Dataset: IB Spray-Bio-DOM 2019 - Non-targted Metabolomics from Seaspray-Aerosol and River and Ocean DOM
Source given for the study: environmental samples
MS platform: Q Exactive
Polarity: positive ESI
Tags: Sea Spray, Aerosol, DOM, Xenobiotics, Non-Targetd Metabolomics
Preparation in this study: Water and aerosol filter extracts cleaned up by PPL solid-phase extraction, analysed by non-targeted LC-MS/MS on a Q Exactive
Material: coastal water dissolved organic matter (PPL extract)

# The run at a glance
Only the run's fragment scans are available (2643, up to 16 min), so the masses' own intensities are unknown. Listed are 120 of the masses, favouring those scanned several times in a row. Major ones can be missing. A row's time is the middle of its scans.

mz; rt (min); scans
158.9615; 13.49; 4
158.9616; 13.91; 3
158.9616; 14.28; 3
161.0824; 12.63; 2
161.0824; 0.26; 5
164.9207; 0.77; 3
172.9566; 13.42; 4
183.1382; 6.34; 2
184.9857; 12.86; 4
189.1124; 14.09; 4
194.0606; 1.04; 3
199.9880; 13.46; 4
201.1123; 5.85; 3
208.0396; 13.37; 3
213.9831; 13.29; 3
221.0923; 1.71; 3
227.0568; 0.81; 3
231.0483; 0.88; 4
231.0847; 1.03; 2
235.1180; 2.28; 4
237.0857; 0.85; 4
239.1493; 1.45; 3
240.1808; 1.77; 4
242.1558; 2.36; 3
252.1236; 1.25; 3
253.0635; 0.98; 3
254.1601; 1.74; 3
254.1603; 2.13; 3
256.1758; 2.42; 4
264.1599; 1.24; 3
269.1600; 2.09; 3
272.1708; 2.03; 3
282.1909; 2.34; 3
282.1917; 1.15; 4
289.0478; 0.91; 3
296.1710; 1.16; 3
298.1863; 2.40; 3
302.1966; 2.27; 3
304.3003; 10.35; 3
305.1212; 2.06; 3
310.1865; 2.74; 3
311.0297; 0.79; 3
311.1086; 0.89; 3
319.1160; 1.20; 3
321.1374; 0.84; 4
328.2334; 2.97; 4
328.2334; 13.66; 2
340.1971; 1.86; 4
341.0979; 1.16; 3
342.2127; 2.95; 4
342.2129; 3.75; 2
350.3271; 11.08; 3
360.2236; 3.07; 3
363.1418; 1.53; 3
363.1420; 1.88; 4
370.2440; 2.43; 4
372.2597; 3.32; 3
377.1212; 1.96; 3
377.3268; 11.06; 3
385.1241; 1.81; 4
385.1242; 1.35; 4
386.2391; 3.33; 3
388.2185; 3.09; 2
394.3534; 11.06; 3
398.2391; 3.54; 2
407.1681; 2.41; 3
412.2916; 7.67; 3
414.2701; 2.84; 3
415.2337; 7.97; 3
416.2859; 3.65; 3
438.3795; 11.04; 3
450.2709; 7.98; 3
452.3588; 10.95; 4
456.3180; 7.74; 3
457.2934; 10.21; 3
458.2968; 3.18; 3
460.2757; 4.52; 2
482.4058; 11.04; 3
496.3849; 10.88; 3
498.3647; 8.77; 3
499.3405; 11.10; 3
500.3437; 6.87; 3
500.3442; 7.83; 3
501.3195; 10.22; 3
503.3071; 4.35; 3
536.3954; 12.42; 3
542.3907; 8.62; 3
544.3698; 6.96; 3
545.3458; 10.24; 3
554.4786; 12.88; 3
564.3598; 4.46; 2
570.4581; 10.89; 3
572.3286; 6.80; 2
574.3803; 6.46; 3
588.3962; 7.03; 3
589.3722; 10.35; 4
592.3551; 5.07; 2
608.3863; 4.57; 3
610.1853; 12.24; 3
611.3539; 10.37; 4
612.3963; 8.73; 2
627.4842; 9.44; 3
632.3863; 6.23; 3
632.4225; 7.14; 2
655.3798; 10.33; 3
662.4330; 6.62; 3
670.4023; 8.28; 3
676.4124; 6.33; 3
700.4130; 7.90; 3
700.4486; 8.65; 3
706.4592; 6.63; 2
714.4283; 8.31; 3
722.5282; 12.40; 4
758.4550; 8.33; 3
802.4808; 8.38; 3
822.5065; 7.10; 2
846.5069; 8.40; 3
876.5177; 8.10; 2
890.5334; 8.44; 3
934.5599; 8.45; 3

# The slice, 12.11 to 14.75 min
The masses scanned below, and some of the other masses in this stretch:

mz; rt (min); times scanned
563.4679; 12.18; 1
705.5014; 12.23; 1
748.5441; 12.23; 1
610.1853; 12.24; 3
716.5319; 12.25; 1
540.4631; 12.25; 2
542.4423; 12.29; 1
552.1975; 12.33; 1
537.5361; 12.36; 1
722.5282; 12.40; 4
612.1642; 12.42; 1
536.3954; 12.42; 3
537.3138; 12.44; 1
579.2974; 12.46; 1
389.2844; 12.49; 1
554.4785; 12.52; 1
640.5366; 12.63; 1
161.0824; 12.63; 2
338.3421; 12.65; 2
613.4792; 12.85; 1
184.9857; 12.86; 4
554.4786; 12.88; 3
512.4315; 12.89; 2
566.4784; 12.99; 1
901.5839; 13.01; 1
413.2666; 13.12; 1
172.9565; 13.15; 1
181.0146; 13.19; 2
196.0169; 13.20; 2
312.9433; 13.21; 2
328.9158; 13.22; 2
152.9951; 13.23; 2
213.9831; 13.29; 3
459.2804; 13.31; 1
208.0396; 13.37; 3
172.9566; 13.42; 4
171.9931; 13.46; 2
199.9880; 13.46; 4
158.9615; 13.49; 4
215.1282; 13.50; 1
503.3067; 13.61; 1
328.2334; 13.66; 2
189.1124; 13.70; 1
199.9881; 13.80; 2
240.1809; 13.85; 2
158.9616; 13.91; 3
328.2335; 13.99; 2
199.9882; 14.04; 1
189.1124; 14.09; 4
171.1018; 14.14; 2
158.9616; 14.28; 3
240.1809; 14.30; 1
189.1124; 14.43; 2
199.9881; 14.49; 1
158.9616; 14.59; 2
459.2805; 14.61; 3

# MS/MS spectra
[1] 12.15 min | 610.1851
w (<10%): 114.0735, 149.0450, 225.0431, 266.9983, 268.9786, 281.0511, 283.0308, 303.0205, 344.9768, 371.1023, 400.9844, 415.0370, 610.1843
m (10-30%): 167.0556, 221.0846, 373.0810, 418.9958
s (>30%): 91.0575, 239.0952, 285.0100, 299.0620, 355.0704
Likely siloxane background ion. Estimated probability 0.95.

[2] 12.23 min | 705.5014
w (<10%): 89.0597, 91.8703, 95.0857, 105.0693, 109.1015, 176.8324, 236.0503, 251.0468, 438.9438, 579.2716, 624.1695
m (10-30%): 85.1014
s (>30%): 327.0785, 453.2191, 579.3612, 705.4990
Best ion formula, uncertain: C45H70O4P+. Estimated probability 0.67.
Chance of each structure for C45H69O4P [M+H]+: tris(2-nonylphenyl) phosphate, CCCCCCCCCc1ccccc1OP(=O)(Oc1ccccc1CCCCCCCCC)Oc1ccccc1CCCCCCCCC (0.09); tris[2-(7-methyloctyl)phenyl] phosphate, CC(C)CCCCCCc1ccccc1OP(=O)(Oc1ccccc1CCCCCCC(C)C)Oc1ccccc1CCCCCCC(C)C (0.07); tris(4-nonylphenyl) phosphate, CCCCCCCCCc1ccc(OP(=O)(Oc2ccc(CCCCCCCCC)cc2)Oc2ccc(CCCCCCCCC)cc2)cc1 (0.07); CCCCCCC(C)(C)c1ccc(OP(=O)(Oc2ccc(C(C)(C)CCCCCC)cc2)Oc2ccc(C(C)(C)CCCCCC)cc2)cc1 (in silico) (0.04); none of these (0.73)

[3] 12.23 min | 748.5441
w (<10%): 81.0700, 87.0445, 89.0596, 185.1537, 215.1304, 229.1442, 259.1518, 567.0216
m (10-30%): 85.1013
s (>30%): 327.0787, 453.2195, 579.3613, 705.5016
Low-mass fragments fit 85.1013 C6H13+. Formula candidates: C47H75NO4P+ 0.15.

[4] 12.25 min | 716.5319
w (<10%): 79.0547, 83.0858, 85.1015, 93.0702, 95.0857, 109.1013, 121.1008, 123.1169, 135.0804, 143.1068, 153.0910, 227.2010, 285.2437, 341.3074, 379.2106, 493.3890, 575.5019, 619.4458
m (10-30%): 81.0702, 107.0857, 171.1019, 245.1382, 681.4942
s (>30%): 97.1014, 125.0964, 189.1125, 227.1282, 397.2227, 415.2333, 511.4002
Losses from the precursor: H2O + NH3 to 681.4942. Best ion formula, uncertain: C39H74NO10+.

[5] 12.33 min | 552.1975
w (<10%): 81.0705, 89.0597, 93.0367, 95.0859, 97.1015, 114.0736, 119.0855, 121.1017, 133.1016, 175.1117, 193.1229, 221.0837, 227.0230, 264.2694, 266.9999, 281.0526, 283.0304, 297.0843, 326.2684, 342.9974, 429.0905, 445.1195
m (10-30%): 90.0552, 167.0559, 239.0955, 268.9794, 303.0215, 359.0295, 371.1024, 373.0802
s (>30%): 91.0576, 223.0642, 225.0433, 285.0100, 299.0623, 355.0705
Likely siloxane background ion. Estimated probability 0.95.

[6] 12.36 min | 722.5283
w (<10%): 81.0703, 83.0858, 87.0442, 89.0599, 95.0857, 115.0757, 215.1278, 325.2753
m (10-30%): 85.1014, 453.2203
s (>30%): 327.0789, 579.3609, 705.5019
Losses from the precursor: NH3 to 705.5019. Best ion formula, uncertain: C45H73NO4P+. Estimated probability 0.51.
Chance of each structure for C45H69O4P [M+NH4]+: tris(4-nonylphenyl) phosphate, CCCCCCCCCc1ccc(OP(=O)(Oc2ccc(CCCCCCCCC)cc2)Oc2ccc(CCCCCCCCC)cc2)cc1 (0.20); tris(2-nonylphenyl) phosphate, CCCCCCCCCc1ccccc1OP(=O)(Oc1ccccc1CCCCCCCCC)Oc1ccccc1CCCCCCCCC (0.05); (3-nonylphenyl) bis(4-nonylphenyl) phosphate, CCCCCCCCCc1ccc(OP(=O)(Oc2ccc(CCCCCCCCC)cc2)Oc2cccc(CCCCCCCCC)c2)cc1 (0.03); CC(C)CCCCCCc1ccc(OP(=O)(Oc2ccc(CCCCCCC(C)C)cc2)Oc2ccc(CCCCCCC(C)C)cc2)cc1 (in silico) (0.03); none of these (0.69)

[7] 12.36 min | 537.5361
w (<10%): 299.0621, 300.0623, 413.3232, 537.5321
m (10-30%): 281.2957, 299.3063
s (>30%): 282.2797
Likely N-[2-(hexadecanoylamino)ethyl]hexadecanamide, CCCCCCCCCCCCCCCC(=O)NCCNC(=O)CCCCCCCCCCCCCCC or a close isomer (C34H68N2O2, [M+H]+). Estimated probability 0.73. Class: Fatty Acyls.

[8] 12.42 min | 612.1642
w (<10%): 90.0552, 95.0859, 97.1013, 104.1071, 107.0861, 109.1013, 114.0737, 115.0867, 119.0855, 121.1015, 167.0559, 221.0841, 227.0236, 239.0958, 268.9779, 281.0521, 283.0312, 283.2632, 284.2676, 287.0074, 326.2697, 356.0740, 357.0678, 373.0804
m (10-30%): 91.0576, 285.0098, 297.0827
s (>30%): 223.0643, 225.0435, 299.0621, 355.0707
Likely siloxane background ion. Estimated probability 0.95.

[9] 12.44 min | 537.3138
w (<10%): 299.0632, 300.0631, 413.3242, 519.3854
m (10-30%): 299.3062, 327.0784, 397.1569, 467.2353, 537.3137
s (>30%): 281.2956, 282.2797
Best ion formula, uncertain: C33H46O4P+. Much of the strong signal is not assigned to this ion.

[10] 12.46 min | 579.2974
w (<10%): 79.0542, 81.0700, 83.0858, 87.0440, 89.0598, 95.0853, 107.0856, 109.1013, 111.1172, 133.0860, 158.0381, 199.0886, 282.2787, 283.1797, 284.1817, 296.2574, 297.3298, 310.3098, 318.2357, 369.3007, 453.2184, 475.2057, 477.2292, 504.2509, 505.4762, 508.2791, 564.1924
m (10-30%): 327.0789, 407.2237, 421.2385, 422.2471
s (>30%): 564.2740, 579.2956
Ion C35H39N4O4+, likely [M+H]+ of C35H38N4O4; structure open. Estimated probability 0.80. Class: Tetrapyrroles and derivatives. A better scan would help confirm this.
Chance of each structure for C35H38N4O4 [M+H]+: C=Cc1c2[nH]c(c1C)C=C1NC(=C3c4[nH]c(c(C)c4C(=O)C3C(=O)OC)C=c3[nH]c(c(C)c3CC)=C2)C(CCC=O)C1C (0.21); C=Cc1c2[nH]c(c1C)C=C1NC(=C3c4[nH]c(c(C)c4C(=O)C3C(=O)OC)C=c3[nH]c(c(C=O)c3CC)=C2)C(CCC)C1C (0.06); C=C1C(=O)c2c(C)c3cc4nc(cc5nc(cc6[nH]c(c1c2[nH]3)C(CCC(=O)OC)C6C)C(C)=C5COC)C(C)=C4CC (0.05); none of these (0.68)

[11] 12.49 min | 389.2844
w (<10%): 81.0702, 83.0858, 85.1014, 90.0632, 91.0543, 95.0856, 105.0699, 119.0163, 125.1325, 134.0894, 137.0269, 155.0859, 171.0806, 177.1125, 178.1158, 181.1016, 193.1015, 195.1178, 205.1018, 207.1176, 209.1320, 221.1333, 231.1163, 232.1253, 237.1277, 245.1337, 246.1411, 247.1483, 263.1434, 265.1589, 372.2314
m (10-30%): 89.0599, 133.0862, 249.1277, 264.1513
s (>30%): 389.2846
Ion C28H37O+, likely [M+H]+ of C28H36O; structure open.

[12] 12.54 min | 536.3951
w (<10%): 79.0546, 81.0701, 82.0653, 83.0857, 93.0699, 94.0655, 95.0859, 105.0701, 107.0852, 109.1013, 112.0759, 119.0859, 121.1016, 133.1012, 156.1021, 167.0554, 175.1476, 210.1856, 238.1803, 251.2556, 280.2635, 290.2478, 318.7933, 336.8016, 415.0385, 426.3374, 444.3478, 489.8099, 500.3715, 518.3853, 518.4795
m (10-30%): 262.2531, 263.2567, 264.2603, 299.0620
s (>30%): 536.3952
Losses from the precursor: H2O to 518.3853. Low-mass fragments fit 121.1016 C9H13+, 95.0859 C7H11+, 94.0655 C6H8N+, 93.0699 C7H9+, 82.0653 C5H8N+.

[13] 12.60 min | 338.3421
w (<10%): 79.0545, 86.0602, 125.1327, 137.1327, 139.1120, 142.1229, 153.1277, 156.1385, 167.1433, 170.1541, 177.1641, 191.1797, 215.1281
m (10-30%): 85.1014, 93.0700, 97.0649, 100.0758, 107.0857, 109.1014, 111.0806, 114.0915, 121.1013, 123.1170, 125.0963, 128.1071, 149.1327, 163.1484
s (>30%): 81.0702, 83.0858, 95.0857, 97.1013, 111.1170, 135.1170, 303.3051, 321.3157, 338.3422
Losses from the precursor: NH3 to 321.3157, H2O + NH3 to 303.3051. Ion C22H44NO+, likely [M+H]+ of C22H43NO; structure open. Estimated probability 0.98.

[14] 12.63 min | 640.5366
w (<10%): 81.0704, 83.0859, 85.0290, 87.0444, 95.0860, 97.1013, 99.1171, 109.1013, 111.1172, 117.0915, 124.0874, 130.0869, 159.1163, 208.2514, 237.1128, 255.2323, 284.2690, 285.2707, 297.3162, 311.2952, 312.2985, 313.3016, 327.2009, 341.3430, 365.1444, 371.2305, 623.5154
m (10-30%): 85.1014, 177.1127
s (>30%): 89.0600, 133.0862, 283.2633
Tentatively CCCCCCCCCCCCCCCCCCOCCOCCOCCOCCOCCOCCOCCOCCO or a related isomer (C34H70O9, [M+NH4]+). Estimated probability 0.52.
Chance of each structure for C34H70O9 [M+NH4]+: CCCCCCCCCCCCCCCCCCOCCOCCOCCOCCOCCOCCOCCOCCO (0.37); none of these (0.63)

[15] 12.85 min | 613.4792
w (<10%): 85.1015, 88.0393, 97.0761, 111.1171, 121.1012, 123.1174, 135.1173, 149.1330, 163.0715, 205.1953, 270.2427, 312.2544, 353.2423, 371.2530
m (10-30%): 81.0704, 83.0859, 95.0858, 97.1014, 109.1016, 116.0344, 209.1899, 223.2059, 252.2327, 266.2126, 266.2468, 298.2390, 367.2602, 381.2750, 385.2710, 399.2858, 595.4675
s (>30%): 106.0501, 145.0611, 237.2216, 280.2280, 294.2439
Ion C34H65N2O7+, likely [M+H]+ of C34H64N2O7; structure open. Estimated probability 0.99. Class: Carboxylic acids and derivatives.
Chance of each structure for C34H64N2O7 [M+H]+: CCCCCCCCCCCCCC(=O)OC(CCCCCCC)CCCCCCC(=O)NCC(=O)NC(CO)C(=O)O (0.07); CCCCCCCCCCCCC(=O)OC(CCCCCCCC)CCCCCCC(=O)NCC(=O)NC(CO)C(=O)O (0.03); CC(C)CCCCCCCCCCC(=O)OC(CCCCCCCCCC(C)C)CC(=O)NCC(=O)NC(CO)C(=O)O (in silico) (0.03); none of these (0.87)

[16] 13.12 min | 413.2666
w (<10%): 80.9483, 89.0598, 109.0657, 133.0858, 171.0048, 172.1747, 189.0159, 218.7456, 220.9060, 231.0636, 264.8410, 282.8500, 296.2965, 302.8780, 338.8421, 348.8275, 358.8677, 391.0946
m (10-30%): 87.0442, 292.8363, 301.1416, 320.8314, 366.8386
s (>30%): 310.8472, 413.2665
Ion formula C24H38NaO4+; adduct and structure open. A better scan would help confirm this.

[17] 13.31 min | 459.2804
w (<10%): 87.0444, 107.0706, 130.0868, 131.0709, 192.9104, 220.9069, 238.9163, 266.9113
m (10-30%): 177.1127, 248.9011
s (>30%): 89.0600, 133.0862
Likely decaethylene glycol, OCCOCCOCCOCCOCCOCCOCCOCCOCCOCCO or a close isomer (C20H42O11, [M+H]+). Estimated probability 0.87. Class: Organooxygen compounds.
Chance of each structure for C20H42O11 [M+H]+: decaethylene glycol, OCCOCCOCCOCCOCCOCCOCCOCCOCCOCCO (0.45); none of these (0.55)

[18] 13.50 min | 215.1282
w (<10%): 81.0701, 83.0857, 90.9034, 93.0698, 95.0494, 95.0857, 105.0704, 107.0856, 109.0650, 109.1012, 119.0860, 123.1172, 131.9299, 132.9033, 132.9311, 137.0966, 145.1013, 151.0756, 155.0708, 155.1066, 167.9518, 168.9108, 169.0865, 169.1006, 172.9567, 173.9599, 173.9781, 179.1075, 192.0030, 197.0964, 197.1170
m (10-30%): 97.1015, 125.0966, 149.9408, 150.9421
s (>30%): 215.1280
Losses from the precursor: H2O to 197.1170, 2 H2O to 179.1075, C2H6O to 169.0865, C5H8O4 to 83.0857. Ion formula C11H19O4+; adduct and structure open. Another ion of the same compound would help confirm this. Estimated probability 0.93.

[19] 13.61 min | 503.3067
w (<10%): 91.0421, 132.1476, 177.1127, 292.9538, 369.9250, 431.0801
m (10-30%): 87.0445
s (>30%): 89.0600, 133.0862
Likely undecaethylene glycol, OCCOCCOCCOCCOCCOCCOCCOCCOCCOCCOCCO or a close isomer (C22H46O12, [M+H]+). Estimated probability 0.84. Class: Organooxygen compounds.
Chance of each structure for C22H46O12 [M+H]+: undecaethylene glycol, OCCOCCOCCOCCOCCOCCOCCOCCOCCOCCOCCO (0.43); none of these (0.57)

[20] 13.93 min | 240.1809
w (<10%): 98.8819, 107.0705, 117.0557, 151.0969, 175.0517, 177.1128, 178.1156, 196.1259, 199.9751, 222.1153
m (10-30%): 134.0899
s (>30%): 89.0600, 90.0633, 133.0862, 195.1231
Losses from the precursor: C2H7N to 195.1231. [M+NH4]+ of C10H22O5; best candidate, uncertain: 3,6,9,12-Tetraoxatetradecan-1-ol, CCOCCOCCOCCOCCO. Estimated probability 0.54.
Chance of each structure for C10H22O5 [M+NH4]+: 3,6,9,12-Tetraoxatetradecan-1-ol, CCOCCOCCOCCOCCO (0.54); none of these (0.46)

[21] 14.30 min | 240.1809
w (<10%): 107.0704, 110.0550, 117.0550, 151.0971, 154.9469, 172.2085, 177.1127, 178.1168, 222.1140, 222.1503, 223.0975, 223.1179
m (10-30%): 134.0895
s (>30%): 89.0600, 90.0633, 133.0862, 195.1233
Losses from the precursor: C2H7N to 195.1233. [M+NH4]+ of C10H22O5; best candidate, uncertain: 3,6,9,12-Tetraoxatetradecan-1-ol, CCOCCOCCOCCOCCO. Estimated probability 0.54.
Chance of each structure for C10H22O5 [M+NH4]+: 3,6,9,12-Tetraoxatetradecan-1-ol, CCOCCOCCOCCOCCO (0.54); none of these (0.46)

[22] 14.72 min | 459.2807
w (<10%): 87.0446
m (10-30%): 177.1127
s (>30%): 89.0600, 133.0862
Likely decaethylene glycol, OCCOCCOCCOCCOCCOCCOCCOCCOCCOCCO or a close isomer (C20H42O11, [M+H]+). Estimated probability 0.88. Class: Organooxygen compounds.
Chance of each structure for C20H42O11 [M+H]+: decaethylene glycol, OCCOCCOCCOCCOCCOCCOCCOCCOCCOCCO (0.46); none of these (0.54)

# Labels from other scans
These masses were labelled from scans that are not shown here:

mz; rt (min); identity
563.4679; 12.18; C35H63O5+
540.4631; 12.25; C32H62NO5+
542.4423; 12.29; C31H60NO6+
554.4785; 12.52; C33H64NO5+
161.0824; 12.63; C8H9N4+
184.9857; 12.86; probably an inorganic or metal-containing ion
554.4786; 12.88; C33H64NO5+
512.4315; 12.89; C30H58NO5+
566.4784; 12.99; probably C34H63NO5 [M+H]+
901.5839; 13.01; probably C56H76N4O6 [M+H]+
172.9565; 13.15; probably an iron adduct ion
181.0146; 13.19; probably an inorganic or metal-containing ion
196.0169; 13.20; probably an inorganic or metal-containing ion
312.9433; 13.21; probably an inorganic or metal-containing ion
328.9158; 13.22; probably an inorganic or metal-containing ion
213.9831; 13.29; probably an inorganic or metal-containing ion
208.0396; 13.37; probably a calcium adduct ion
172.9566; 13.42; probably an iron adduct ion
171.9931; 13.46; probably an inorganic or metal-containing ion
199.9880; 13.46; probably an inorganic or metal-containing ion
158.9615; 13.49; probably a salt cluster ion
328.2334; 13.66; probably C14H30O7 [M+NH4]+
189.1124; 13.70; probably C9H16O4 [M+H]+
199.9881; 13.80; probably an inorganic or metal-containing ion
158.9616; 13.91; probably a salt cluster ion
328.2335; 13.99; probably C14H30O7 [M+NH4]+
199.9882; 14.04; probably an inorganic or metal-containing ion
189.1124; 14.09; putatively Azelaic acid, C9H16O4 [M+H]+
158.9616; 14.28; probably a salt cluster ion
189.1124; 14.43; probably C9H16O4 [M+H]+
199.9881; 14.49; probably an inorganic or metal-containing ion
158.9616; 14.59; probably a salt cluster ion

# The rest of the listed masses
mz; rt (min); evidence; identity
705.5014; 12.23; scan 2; tentatively C45H70O4P+
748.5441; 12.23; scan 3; unlabelled
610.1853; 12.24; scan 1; probably a siloxane background ion
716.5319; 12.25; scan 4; tentatively C39H74NO10+
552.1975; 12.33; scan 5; probably a siloxane background ion
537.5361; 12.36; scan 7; likely N-[2-(hexadecanoylamino)ethyl]hexadecanamide or an isomer, C34H68N2O2 [M+H]+, usually a lab contaminant
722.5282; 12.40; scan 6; tentatively C45H73NO4P+
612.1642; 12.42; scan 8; probably a siloxane background ion
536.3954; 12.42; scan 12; unlabelled
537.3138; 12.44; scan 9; tentatively C33H46O4P+ (the spectrum may be mixed)
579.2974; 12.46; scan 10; probably C35H38N4O4 [M+H]+
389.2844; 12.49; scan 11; probably C28H36O [M+H]+
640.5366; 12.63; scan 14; tentatively CCCCCCCCCCCCCCCCCCOCCOCCOCCOCCOCCOCCOCCOCCO or an isomer, C34H70O9 [M+NH4]+, usually a lab contaminant
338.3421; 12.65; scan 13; probably C22H43NO [M+H]+
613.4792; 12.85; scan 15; probably C34H64N2O7 [M+H]+
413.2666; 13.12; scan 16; probably C24H38NaO4+
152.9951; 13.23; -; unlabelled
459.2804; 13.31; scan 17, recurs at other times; likely decaethylene glycol or an isomer, C20H42O11 [M+H]+, usually a lab contaminant (perhaps background, or a peak's tail)
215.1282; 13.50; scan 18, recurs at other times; probably C11H19O4+ (perhaps background, or a peak's tail)
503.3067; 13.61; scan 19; likely undecaethylene glycol or an isomer, C22H46O12 [M+H]+, usually a lab contaminant
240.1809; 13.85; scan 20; tentatively 3,6,9,12-Tetraoxatetradecan-1-ol, C10H22O5 [M+NH4]+, usually a lab contaminant
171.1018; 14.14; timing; probably [M+H-H2O]+ of the molecule that gives 189.1124 (putatively Azelaic acid)
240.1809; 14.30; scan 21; tentatively 3,6,9,12-Tetraoxatetradecan-1-ol, C10H22O5 [M+NH4]+, usually a lab contaminant
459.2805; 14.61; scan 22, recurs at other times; likely decaethylene glycol or an isomer, C20H42O11 [M+H]+, usually a lab contaminant (perhaps background, or a peak's tail)

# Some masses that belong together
- At 14.09 min, 2 masses probably come from one molecule, putatively Azelaic acid (C9H16O4): 189.1124 [M+H]+ and 171.1018 [M+H-H2O]+.